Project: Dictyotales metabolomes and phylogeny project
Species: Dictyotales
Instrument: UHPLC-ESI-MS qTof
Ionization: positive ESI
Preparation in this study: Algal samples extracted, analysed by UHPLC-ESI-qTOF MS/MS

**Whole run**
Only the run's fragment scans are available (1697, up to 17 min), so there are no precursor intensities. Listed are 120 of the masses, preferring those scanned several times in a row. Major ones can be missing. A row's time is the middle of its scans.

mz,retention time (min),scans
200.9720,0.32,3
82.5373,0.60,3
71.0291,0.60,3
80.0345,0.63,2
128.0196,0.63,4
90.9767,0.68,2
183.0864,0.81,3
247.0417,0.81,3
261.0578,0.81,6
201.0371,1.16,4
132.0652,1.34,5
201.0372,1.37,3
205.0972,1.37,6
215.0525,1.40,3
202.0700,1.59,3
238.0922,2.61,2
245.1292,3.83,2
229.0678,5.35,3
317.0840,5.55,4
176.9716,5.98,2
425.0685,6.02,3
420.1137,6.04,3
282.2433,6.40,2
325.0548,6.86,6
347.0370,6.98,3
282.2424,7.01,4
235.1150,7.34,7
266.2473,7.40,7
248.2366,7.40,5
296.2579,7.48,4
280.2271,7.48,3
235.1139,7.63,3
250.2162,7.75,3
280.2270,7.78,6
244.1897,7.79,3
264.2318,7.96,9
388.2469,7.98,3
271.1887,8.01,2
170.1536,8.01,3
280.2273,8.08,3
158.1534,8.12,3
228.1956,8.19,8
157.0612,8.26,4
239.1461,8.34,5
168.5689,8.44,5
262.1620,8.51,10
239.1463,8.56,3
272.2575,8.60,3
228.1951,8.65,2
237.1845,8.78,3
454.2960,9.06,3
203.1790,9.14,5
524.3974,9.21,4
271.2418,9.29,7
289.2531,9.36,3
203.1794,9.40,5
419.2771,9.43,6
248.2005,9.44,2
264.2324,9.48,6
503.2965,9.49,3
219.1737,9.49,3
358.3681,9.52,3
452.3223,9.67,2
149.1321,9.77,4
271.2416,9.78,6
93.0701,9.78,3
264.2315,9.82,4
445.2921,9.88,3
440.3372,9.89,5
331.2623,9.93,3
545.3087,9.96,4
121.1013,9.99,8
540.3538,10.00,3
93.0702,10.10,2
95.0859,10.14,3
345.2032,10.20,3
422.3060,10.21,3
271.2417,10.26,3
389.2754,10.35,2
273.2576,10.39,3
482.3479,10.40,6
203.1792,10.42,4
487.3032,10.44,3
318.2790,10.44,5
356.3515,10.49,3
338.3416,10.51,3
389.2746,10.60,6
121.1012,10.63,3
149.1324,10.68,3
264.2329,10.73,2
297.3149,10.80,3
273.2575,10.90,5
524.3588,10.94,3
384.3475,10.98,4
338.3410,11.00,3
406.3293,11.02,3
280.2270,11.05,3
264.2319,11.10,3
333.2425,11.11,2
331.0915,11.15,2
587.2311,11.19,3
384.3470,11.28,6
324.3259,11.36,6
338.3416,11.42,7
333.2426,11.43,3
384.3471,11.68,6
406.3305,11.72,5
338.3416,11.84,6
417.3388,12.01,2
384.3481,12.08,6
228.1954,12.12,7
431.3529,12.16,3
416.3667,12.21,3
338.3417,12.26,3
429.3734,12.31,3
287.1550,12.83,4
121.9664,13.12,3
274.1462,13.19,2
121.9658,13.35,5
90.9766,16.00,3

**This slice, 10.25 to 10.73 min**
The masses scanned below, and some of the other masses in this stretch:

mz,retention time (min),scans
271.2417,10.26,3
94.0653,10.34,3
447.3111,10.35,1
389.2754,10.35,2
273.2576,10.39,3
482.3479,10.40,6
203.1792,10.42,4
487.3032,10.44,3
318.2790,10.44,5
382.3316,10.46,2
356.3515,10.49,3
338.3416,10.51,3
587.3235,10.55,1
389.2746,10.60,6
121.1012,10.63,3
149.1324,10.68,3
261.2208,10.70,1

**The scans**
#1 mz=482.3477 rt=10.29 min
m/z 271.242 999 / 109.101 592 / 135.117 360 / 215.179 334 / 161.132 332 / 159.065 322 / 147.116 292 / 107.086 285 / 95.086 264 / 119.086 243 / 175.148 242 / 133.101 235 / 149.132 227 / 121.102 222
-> Likely formula C27H44O6 ([M+NH4]+, ion C27H48NO6+). Class: Prenol lipids.
Fragment ions: 271.242: C20H31+ | 215.179: C16H23+ | 175.148: C13H19+ | 161.132: C12H17+ | 159.065: C7H11O4+ | 149.132: C11H17+ | 147.116: C11H15+ | 135.117: C10H15+ | 133.101: C10H13+ | 121.102: C9H13+ | 119.086: C9H11+ | 109.101: C8H13+ | 107.086: C8H11+ | 95.086: C7H11+

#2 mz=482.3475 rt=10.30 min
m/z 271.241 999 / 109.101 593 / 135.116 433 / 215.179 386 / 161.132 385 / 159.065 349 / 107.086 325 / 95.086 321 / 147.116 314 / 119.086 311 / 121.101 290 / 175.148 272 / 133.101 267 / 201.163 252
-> Likely formula C27H44O6 ([M+NH4]+, ion C27H48NO6+).
Fragment ions: 271.241: C20H31+ | 215.179: C16H23+ | 201.163: C15H21+ | 175.148: C13H19+ | 161.132: C12H17+ | 159.065: C7H11O4+ | 147.116: C11H15+ | 135.116: C10H15+ | 133.101: C10H13+ | 121.101: C9H13+ | 119.086: C9H11+ | 109.101: C8H13+ | 107.086: C8H11+ | 95.086: C7H11+

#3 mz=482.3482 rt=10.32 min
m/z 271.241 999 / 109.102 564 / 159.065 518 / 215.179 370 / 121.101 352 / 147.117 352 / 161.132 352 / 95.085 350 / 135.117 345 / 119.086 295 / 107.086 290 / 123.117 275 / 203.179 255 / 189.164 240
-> Likely formula C27H44O6 ([M+NH4]+, ion C27H48NO6+).
Fragment ions: 271.241: C20H31+ | 215.179: C16H23+ | 203.179: C15H23+ | 189.164: C14H21+ | 161.132: C12H17+ | 159.065: C7H11O4+ | 147.117: C11H15+ | 135.117: C10H15+ | 123.117: C9H15+ | 121.101: C9H13+ | 119.086: C9H11+ | 109.102: C8H13+ | 107.086: C8H11+ | 95.085: C7H11+

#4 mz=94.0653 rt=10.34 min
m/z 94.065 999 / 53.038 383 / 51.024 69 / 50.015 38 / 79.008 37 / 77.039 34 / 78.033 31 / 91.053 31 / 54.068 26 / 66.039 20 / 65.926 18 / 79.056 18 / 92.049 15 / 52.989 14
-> The ion is C6H8N+.
Fragment ions: 94.065: C6H8N+ precursor | 78.033: C5H4N+ (CH4 lost) | 77.039: C6H5+ (NH3 lost) | 53.038: C4H5+ (C2H3N lost) | 51.024: C4H3+ (C2H5N lost) | 50.015: C4H2+•

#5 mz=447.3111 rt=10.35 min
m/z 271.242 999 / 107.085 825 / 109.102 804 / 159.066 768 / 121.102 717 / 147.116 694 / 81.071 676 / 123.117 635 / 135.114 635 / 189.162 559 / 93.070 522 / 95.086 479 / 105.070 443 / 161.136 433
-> Appears at about the same time as scan 1, and together they fit one molecule, C27H44O6, as [M+NH4]+ there and [M+H-H2O]+ here. Going by this scan only: Low-mass fragments fit 147.116 C11H15+, 123.117 C9H15+, 121.102 C9H13+, 109.102 C8H13+, 105.070 C8H9+, 95.086 C7H11+, 93.070 C7H9+, 81.071 C6H9+.

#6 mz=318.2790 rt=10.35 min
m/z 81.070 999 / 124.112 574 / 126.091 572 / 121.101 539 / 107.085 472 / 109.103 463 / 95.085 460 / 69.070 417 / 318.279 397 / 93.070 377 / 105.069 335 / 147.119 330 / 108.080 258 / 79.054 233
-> The ion is C21H36NO+.
Fragment ions: 318.279: C21H36NO+ precursor | 126.091: C7H12NO+ (C14H24 lost) | 124.112: C8H14N+ (C13H22O lost) | 121.101: C9H13+ (C12H23NO lost) | 107.085: C8H11+ | 105.069: C8H9+ | 95.085: C7H11+ | 93.070: C7H9+ | 81.070: C6H9+ | 79.054: C6H7+ | 69.070: C5H9+

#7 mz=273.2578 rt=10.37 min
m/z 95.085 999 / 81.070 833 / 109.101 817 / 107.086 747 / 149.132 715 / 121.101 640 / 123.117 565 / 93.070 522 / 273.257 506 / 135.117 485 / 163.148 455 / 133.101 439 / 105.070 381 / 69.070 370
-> The ion is C20H33+.
Fragment ions: 273.257: C20H33+ precursor | 163.148: C12H19+ (C8H14 lost) | 149.132: C11H17+ (C9H16 lost) | 135.117: C10H15+ (C10H18 lost) | 133.101: C10H13+ (C10H20 lost) | 123.117: C9H15+ (C11H18 lost) | 121.101: C9H13+ (C11H20 lost) | 109.101: C8H13+ (C12H20 lost) | 107.086: C8H11+ (C12H22 lost) | 105.070: C8H9+ (C12H24 lost) | 95.085: C7H11+ (C13H22 lost) | 93.070: C7H9+ (C13H24 lost) | 81.070: C6H9+ (C14H24 lost) | 69.070: C5H9+

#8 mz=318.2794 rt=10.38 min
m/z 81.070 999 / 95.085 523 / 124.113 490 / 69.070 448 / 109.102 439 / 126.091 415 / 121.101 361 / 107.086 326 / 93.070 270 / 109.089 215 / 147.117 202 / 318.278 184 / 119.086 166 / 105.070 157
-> The ion is C21H36NO+.
Fragment ions: 318.278: C21H36NO+ precursor | 147.117: C11H15+ (C10H21NO lost) | 126.091: C7H12NO+ (C14H24 lost) | 124.113: C8H14N+ (C13H22O lost) | 121.101: C9H13+ (C12H23NO lost) | 119.086: C9H11+ (C12H25NO lost) | 109.102: C8H13+ | 107.086: C8H11+ | 105.070: C8H9+ | 95.085: C7H11+ | 93.070: C7H9+ | 81.070: C6H9+ | 69.070: C5H9+

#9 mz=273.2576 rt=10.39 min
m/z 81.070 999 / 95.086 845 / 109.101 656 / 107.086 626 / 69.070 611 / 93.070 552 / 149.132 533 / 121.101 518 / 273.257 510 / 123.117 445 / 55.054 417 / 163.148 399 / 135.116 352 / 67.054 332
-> The ion is C20H33+.
Fragment ions: 273.257: C20H33+ precursor | 163.148: C12H19+ (C8H14 lost) | 149.132: C11H17+ (C9H16 lost) | 135.116: C10H15+ (C10H18 lost) | 123.117: C9H15+ (C11H18 lost) | 121.101: C9H13+ (C11H20 lost) | 109.101: C8H13+ (C12H20 lost) | 107.086: C8H11+ (C12H22 lost) | 95.086: C7H11+ (C13H22 lost) | 93.070: C7H9+ (C13H24 lost) | 81.070: C6H9+ (C14H24 lost) | 69.070: C5H9+ | 67.054: C5H7+ | 55.054: C4H7+

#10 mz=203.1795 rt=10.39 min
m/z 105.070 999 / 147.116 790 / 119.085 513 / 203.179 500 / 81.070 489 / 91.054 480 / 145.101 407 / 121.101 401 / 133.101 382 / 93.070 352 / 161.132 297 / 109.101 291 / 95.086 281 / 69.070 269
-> The ion is C15H23+.
Fragment ions: 203.179: C15H23+ precursor | 161.132: C12H17+ (C3H6 lost) | 147.116: C11H15+ (C4H8 lost) | 145.101: C11H13+ (C4H10 lost) | 133.101: C10H13+ (C5H10 lost) | 121.101: C9H13+ (C6H10 lost) | 119.085: C9H11+ (C6H12 lost) | 109.101: C8H13+ (C7H10 lost) | 105.070: C8H9+ (C7H14 lost) | 95.086: C7H11+ (C8H12 lost) | 93.070: C7H9+ (C8H14 lost) | 91.054: C7H7+ (C8H16 lost) | 81.070: C6H9+ (C9H14 lost) | 69.070: C5H9+ (C10H14 lost)

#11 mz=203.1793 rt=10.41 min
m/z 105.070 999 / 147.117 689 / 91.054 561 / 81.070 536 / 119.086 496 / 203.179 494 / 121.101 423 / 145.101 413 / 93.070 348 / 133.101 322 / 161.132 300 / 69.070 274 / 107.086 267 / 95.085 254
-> The ion is C15H23+.
Fragment ions: 203.179: C15H23+ precursor | 161.132: C12H17+ (C3H6 lost) | 147.117: C11H15+ (C4H8 lost) | 145.101: C11H13+ (C4H10 lost) | 133.101: C10H13+ (C5H10 lost) | 121.101: C9H13+ (C6H10 lost) | 119.086: C9H11+ (C6H12 lost) | 107.086: C8H11+ (C7H12 lost) | 105.070: C8H9+ (C7H14 lost) | 95.085: C7H11+ (C8H12 lost) | 93.070: C7H9+ (C8H14 lost) | 91.054: C7H7+ (C8H16 lost) | 81.070: C6H9+ (C9H14 lost) | 69.070: C5H9+ (C10H14 lost)

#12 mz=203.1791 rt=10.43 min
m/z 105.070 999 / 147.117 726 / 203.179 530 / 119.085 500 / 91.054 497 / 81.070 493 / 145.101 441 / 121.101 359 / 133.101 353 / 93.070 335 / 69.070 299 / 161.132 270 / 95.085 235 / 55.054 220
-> The ion is C15H23+.
Fragment ions: 203.179: C15H23+ precursor | 161.132: C12H17+ (C3H6 lost) | 147.117: C11H15+ (C4H8 lost) | 145.101: C11H13+ (C4H10 lost) | 133.101: C10H13+ (C5H10 lost) | 121.101: C9H13+ (C6H10 lost) | 119.085: C9H11+ (C6H12 lost) | 105.070: C8H9+ (C7H14 lost) | 95.085: C7H11+ (C8H12 lost) | 93.070: C7H9+ (C8H14 lost) | 91.054: C7H7+ (C8H16 lost) | 81.070: C6H9+ (C9H14 lost) | 69.070: C5H9+ (C10H14 lost) | 55.054: C4H7+ (C11H16 lost)

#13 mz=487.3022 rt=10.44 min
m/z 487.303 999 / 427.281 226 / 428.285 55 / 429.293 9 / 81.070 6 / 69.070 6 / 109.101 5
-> Comes out with scan 1, and the two masses fit one molecule, C27H44O6, as [M+NH4]+ there and [M+Na]+ here. That would make the ion C27H44NaO6+.
Fragment ions: 487.303: C27H44NaO6+ precursor | 427.281: C25H40NaO4+ (C2H4O2 lost)

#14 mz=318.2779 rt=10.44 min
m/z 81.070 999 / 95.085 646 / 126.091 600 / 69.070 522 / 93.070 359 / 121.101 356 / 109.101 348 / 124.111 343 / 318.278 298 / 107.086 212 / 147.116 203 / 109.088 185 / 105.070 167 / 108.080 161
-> The ion is C21H36NO+.
Fragment ions: 318.278: C21H36NO+ precursor | 147.116: C11H15+ (C10H21NO lost) | 126.091: C7H12NO+ (C14H24 lost) | 124.111: C8H14N+ (C13H22O lost) | 121.101: C9H13+ (C12H23NO lost) | 109.101: C8H13+ | 108.080: C7H10N+ | 107.086: C8H11+ | 105.070: C8H9+ | 95.085: C7H11+ | 93.070: C7H9+ | 81.070: C6H9+ | 69.070: C5H9+

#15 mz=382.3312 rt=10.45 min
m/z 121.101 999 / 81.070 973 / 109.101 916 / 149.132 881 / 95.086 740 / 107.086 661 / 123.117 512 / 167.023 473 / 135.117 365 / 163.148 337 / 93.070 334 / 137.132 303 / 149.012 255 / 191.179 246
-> Best ion formula, uncertain: C23H44NO3+.
Fragment ions: 191.179: C14H23+ (C9H21NO3 lost) | 163.148: C12H19+ | 149.132: C11H17+ | 137.132: C10H17+ | 135.117: C10H15+ | 123.117: C9H15+ | 121.101: C9H13+ | 109.101: C8H13+ | 107.086: C8H11+ | 95.086: C7H11+ | 93.070: C7H9+ | 81.070: C6H9+

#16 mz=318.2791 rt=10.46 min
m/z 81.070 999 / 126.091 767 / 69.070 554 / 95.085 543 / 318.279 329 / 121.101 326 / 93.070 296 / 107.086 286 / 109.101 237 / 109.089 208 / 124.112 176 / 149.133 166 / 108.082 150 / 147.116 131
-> The ion is C21H36NO+.
Fragment ions: 318.279: C21H36NO+ precursor | 149.133: C11H17+ (C10H19NO lost) | 147.116: C11H15+ (C10H21NO lost) | 126.091: C7H12NO+ (C14H24 lost) | 124.112: C8H14N+ (C13H22O lost) | 121.101: C9H13+ (C12H23NO lost) | 109.101: C8H13+ | 107.086: C8H11+ | 95.085: C7H11+ | 93.070: C7H9+ | 81.070: C6H9+ | 69.070: C5H9+

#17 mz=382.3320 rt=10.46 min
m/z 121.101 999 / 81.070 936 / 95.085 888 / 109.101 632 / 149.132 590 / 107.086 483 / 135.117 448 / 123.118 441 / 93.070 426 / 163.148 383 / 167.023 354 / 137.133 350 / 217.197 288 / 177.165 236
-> Best ion formula, uncertain: C23H44NO3+.
Fragment ions: 177.165: C13H21+ | 163.148: C12H19+ | 149.132: C11H17+ | 137.133: C10H17+ | 135.117: C10H15+ | 123.118: C9H15+ | 121.101: C9H13+ | 109.101: C8H13+ | 107.086: C8H11+ | 95.085: C7H11+ | 93.070: C7H9+ | 81.070: C6H9+

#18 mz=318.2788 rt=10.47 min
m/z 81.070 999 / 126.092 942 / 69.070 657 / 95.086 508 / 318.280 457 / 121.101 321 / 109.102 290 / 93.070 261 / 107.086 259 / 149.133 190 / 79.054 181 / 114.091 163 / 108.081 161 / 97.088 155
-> The ion is C21H36NO+.
Fragment ions: 318.280: C21H36NO+ precursor | 149.133: C11H17+ (C10H19NO lost) | 126.092: C7H12NO+ (C14H24 lost) | 121.101: C9H13+ (C12H23NO lost) | 114.091: C6H12NO+ | 109.102: C8H13+ | 108.081: C7H10N+ | 107.086: C8H11+ | 95.086: C7H11+ | 93.070: C7H9+ | 81.070: C6H9+ | 79.054: C6H7+ | 69.070: C5H9+

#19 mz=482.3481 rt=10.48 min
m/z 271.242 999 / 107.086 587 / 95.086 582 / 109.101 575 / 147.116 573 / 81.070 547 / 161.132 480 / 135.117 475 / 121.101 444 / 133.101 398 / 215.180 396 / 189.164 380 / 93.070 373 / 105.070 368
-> Likely formula C27H44O6 ([M+NH4]+, ion C27H48NO6+). Class: Prenol lipids.
Fragment ions: 271.242: C20H31+ | 215.180: C16H23+ | 189.164: C14H21+ | 161.132: C12H17+ | 147.116: C11H15+ | 135.117: C10H15+ | 133.101: C10H13+ | 121.101: C9H13+ | 109.101: C8H13+ | 107.086: C8H11+ | 105.070: C8H9+ | 95.086: C7H11+ | 93.070: C7H9+ | 81.070: C6H9+

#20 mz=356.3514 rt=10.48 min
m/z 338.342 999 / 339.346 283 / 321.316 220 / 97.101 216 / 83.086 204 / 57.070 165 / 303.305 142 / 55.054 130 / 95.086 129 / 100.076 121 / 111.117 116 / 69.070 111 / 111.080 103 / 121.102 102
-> Likely formula C22H45NO2 ([M+H]+, ion C22H46NO2+).
Fragment ions: 338.342: C22H44NO+ (H2O lost) | 321.316: C22H41O+ (H2O + NH3 lost) | 303.305: C22H39+ (2 H2O + NH3 lost) | 121.102: C9H13+ | 111.117: C8H15+ | 111.080: C7H11O+ | 100.076: C5H10NO+ | 97.101: C7H13+ | 95.086: C7H11+ | 83.086: C6H11+ | 69.070: C5H9+ | 57.070: C4H9+ | 55.054: C4H7+

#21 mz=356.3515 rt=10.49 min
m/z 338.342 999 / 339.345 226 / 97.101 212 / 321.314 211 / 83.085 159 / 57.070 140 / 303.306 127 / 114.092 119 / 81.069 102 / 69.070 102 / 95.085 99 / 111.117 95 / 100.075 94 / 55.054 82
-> The ion is C22H46NO2+.
Fragment ions: 338.342: C22H44NO+ (H2O lost) | 321.314: C22H41O+ (H2O + NH3 lost) | 303.306: C22H39+ (2 H2O + NH3 lost) | 114.092: C6H12NO+ | 111.117: C8H15+ | 100.075: C5H10NO+ | 97.101: C7H13+ | 95.085: C7H11+ | 83.085: C6H11+ | 81.069: C6H9+ | 69.070: C5H9+ | 57.070: C4H9+ | 55.054: C4H7+

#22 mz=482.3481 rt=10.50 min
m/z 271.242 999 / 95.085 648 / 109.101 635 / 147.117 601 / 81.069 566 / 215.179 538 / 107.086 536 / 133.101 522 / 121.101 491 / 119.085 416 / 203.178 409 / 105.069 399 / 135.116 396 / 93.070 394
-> Likely formula C27H44O6 ([M+NH4]+, ion C27H48NO6+).
Fragment ions: 271.242: C20H31+ | 215.179: C16H23+ | 203.178: C15H23+ | 147.117: C11H15+ | 135.116: C10H15+ | 133.101: C10H13+ | 121.101: C9H13+ | 119.085: C9H11+ | 109.101: C8H13+ | 107.086: C8H11+ | 105.069: C8H9+ | 95.085: C7H11+ | 93.070: C7H9+ | 81.069: C6H9+

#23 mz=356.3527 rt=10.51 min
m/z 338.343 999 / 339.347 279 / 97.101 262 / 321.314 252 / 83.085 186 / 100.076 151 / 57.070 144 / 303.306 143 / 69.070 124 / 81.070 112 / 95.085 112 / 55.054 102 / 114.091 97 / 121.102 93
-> Likely formula C22H45NO2 ([M+H]+, ion C22H46NO2+). Class: Fatty Acyls.
Fragment ions: 338.343: C22H44NO+ (H2O lost) | 321.314: C22H41O+ (H2O + NH3 lost) | 303.306: C22H39+ (2 H2O + NH3 lost) | 121.102: C9H13+ | 114.091: C6H12NO+ | 100.076: C5H10NO+ | 97.101: C7H13+ | 95.085: C7H11+ | 83.085: C6H11+ | 81.070: C6H9+ | 69.070: C5H9+ | 57.070: C4H9+ | 55.054: C4H7+

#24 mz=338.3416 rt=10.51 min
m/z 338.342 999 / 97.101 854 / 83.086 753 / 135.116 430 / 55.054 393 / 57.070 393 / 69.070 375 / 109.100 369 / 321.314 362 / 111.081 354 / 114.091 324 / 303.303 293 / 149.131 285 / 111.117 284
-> Appears at about the same time as scan 20, and the two masses fit one molecule, C22H45NO2, as [M+H]+ there and [M+H-H2O]+ here. Going by this scan only: Lipid FA 22:1 amide (C22H43NO, [M+H]+), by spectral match.
Fragment ions: 338.342: C22H44NO+ precursor | 321.314: C22H41O+ (NH3 lost) | 303.303: C22H39+ (H2O + NH3 lost) | 114.091: C6H12NO+ | 111.117: C8H15+ | 111.081: C7H11O+ | 109.100: C8H13+ | 97.101: C7H13+ | 83.086: C6H11+ | 69.070: C5H9+ | 57.070: C4H9+ | 55.054: C4H7+

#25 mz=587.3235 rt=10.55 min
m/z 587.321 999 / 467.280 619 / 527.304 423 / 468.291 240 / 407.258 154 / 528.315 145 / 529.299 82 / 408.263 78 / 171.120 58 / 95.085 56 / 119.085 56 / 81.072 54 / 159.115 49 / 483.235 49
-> Losses from the precursor: C2H4O2 to 527.304. Low-mass fragments fit 119.085 C9H11+, 95.085 C7H11+.

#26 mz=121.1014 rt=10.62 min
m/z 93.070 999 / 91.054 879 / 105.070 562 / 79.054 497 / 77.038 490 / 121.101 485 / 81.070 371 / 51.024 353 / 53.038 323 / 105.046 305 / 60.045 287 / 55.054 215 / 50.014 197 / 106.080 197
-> The ion is C9H13+.
Fragment ions: 121.101: C9H13+ precursor | 105.070: C8H9+ (CH4 lost) | 93.070: C7H9+ (C2H4 lost) | 91.054: C7H7+ (C2H6 lost) | 81.070: C6H9+ (C3H4 lost) | 79.054: C6H7+ (C3H6 lost) | 77.038: C6H5+ (C3H8 lost) | 55.054: C4H7+ (C5H6 lost) | 53.038: C4H5+ (C5H8 lost) | 51.024: C4H3+ (C5H10 lost) | 50.014: C4H2+•

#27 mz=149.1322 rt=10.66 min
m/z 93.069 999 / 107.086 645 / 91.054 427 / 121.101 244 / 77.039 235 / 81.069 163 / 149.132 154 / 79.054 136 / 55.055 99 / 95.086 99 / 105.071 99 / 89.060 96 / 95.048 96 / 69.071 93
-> The ion is C11H17+.
Fragment ions: 149.132: C11H17+ precursor | 121.101: C9H13+ (C2H4 lost) | 107.086: C8H11+ (C3H6 lost) | 95.086: C7H11+ (C4H6 lost) | 93.069: C7H9+ (C4H8 lost) | 91.054: C7H7+ (C4H10 lost) | 81.069: C6H9+ (C5H8 lost) | 79.054: C6H7+ (C5H10 lost) | 77.039: C6H5+ (C5H12 lost) | 55.055: C4H7+ (C7H10 lost)

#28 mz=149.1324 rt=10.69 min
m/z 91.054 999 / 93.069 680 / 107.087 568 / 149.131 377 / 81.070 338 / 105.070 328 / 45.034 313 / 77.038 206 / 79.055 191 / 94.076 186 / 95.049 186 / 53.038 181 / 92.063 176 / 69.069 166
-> The ion is C11H17+.
Fragment ions: 149.131: C11H17+ precursor | 105.070: C8H9+ (C3H8 lost) | 93.069: C7H9+ (C4H8 lost) | 92.063: C7H8+• | 91.054: C7H7+ (C4H10 lost) | 81.070: C6H9+ (C5H8 lost) | 79.055: C6H7+ (C5H10 lost) | 77.038: C6H5+ (C5H12 lost) | 69.069: C5H9+ (C6H8 lost) | 53.038: C4H5+ (C7H12 lost)

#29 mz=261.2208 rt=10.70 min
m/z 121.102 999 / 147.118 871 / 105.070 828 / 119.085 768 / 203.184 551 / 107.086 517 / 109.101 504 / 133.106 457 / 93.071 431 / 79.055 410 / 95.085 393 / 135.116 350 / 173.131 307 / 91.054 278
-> The ion is C18H29O+.
Fragment ions: 147.118: C11H15+ (C7H14O lost) | 135.116: C10H15+ (C8H14O lost) | 121.102: C9H13+ (C9H16O lost) | 119.085: C9H11+ (C9H18O lost) | 109.101: C8H13+ (C10H16O lost) | 107.086: C8H11+ (C10H18O lost) | 105.070: C8H9+ (C10H20O lost) | 95.085: C7H11+ (C11H18O lost) | 91.054: C7H7+ (C11H22O lost)

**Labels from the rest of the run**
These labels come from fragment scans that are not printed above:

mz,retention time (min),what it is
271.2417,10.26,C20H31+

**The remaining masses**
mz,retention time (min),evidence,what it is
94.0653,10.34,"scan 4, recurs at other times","C6H8N+ (perhaps background, or a peak's tail)"
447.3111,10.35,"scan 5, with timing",probably [M+H-H2O]+ of the molecule that gives 482.3479 (C27H44O6)
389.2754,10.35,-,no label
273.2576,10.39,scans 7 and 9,C20H33+
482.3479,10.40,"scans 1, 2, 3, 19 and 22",probably C27H44O6 [M+NH4]+
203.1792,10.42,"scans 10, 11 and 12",C15H23+
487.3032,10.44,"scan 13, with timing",probably [M+Na]+ of the molecule that gives 482.3479 (C27H44O6)
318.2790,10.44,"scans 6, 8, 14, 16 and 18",C21H36NO+
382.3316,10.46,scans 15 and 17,tentatively C23H44NO3+
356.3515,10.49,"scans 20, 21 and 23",probably C22H45NO2 [M+H]+
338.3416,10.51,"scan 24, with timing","putatively FA 22:1 amide, C22H43NO [M+H]+, usually a lab contaminant, though it may just be [M+H-H2O]+ of the molecule that gives 356.3515 (C22H45NO2)"
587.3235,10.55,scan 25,no label
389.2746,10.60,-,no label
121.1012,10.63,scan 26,C9H13+
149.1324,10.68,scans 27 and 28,C11H17+
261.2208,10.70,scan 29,C18H29O+

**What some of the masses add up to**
- At 10.40 min, 3 masses probably come from one molecule, C27H44O6: 482.3479 [M+NH4]+, 487.3032 [M+Na]+ and 447.3111 [M+H-H2O]+.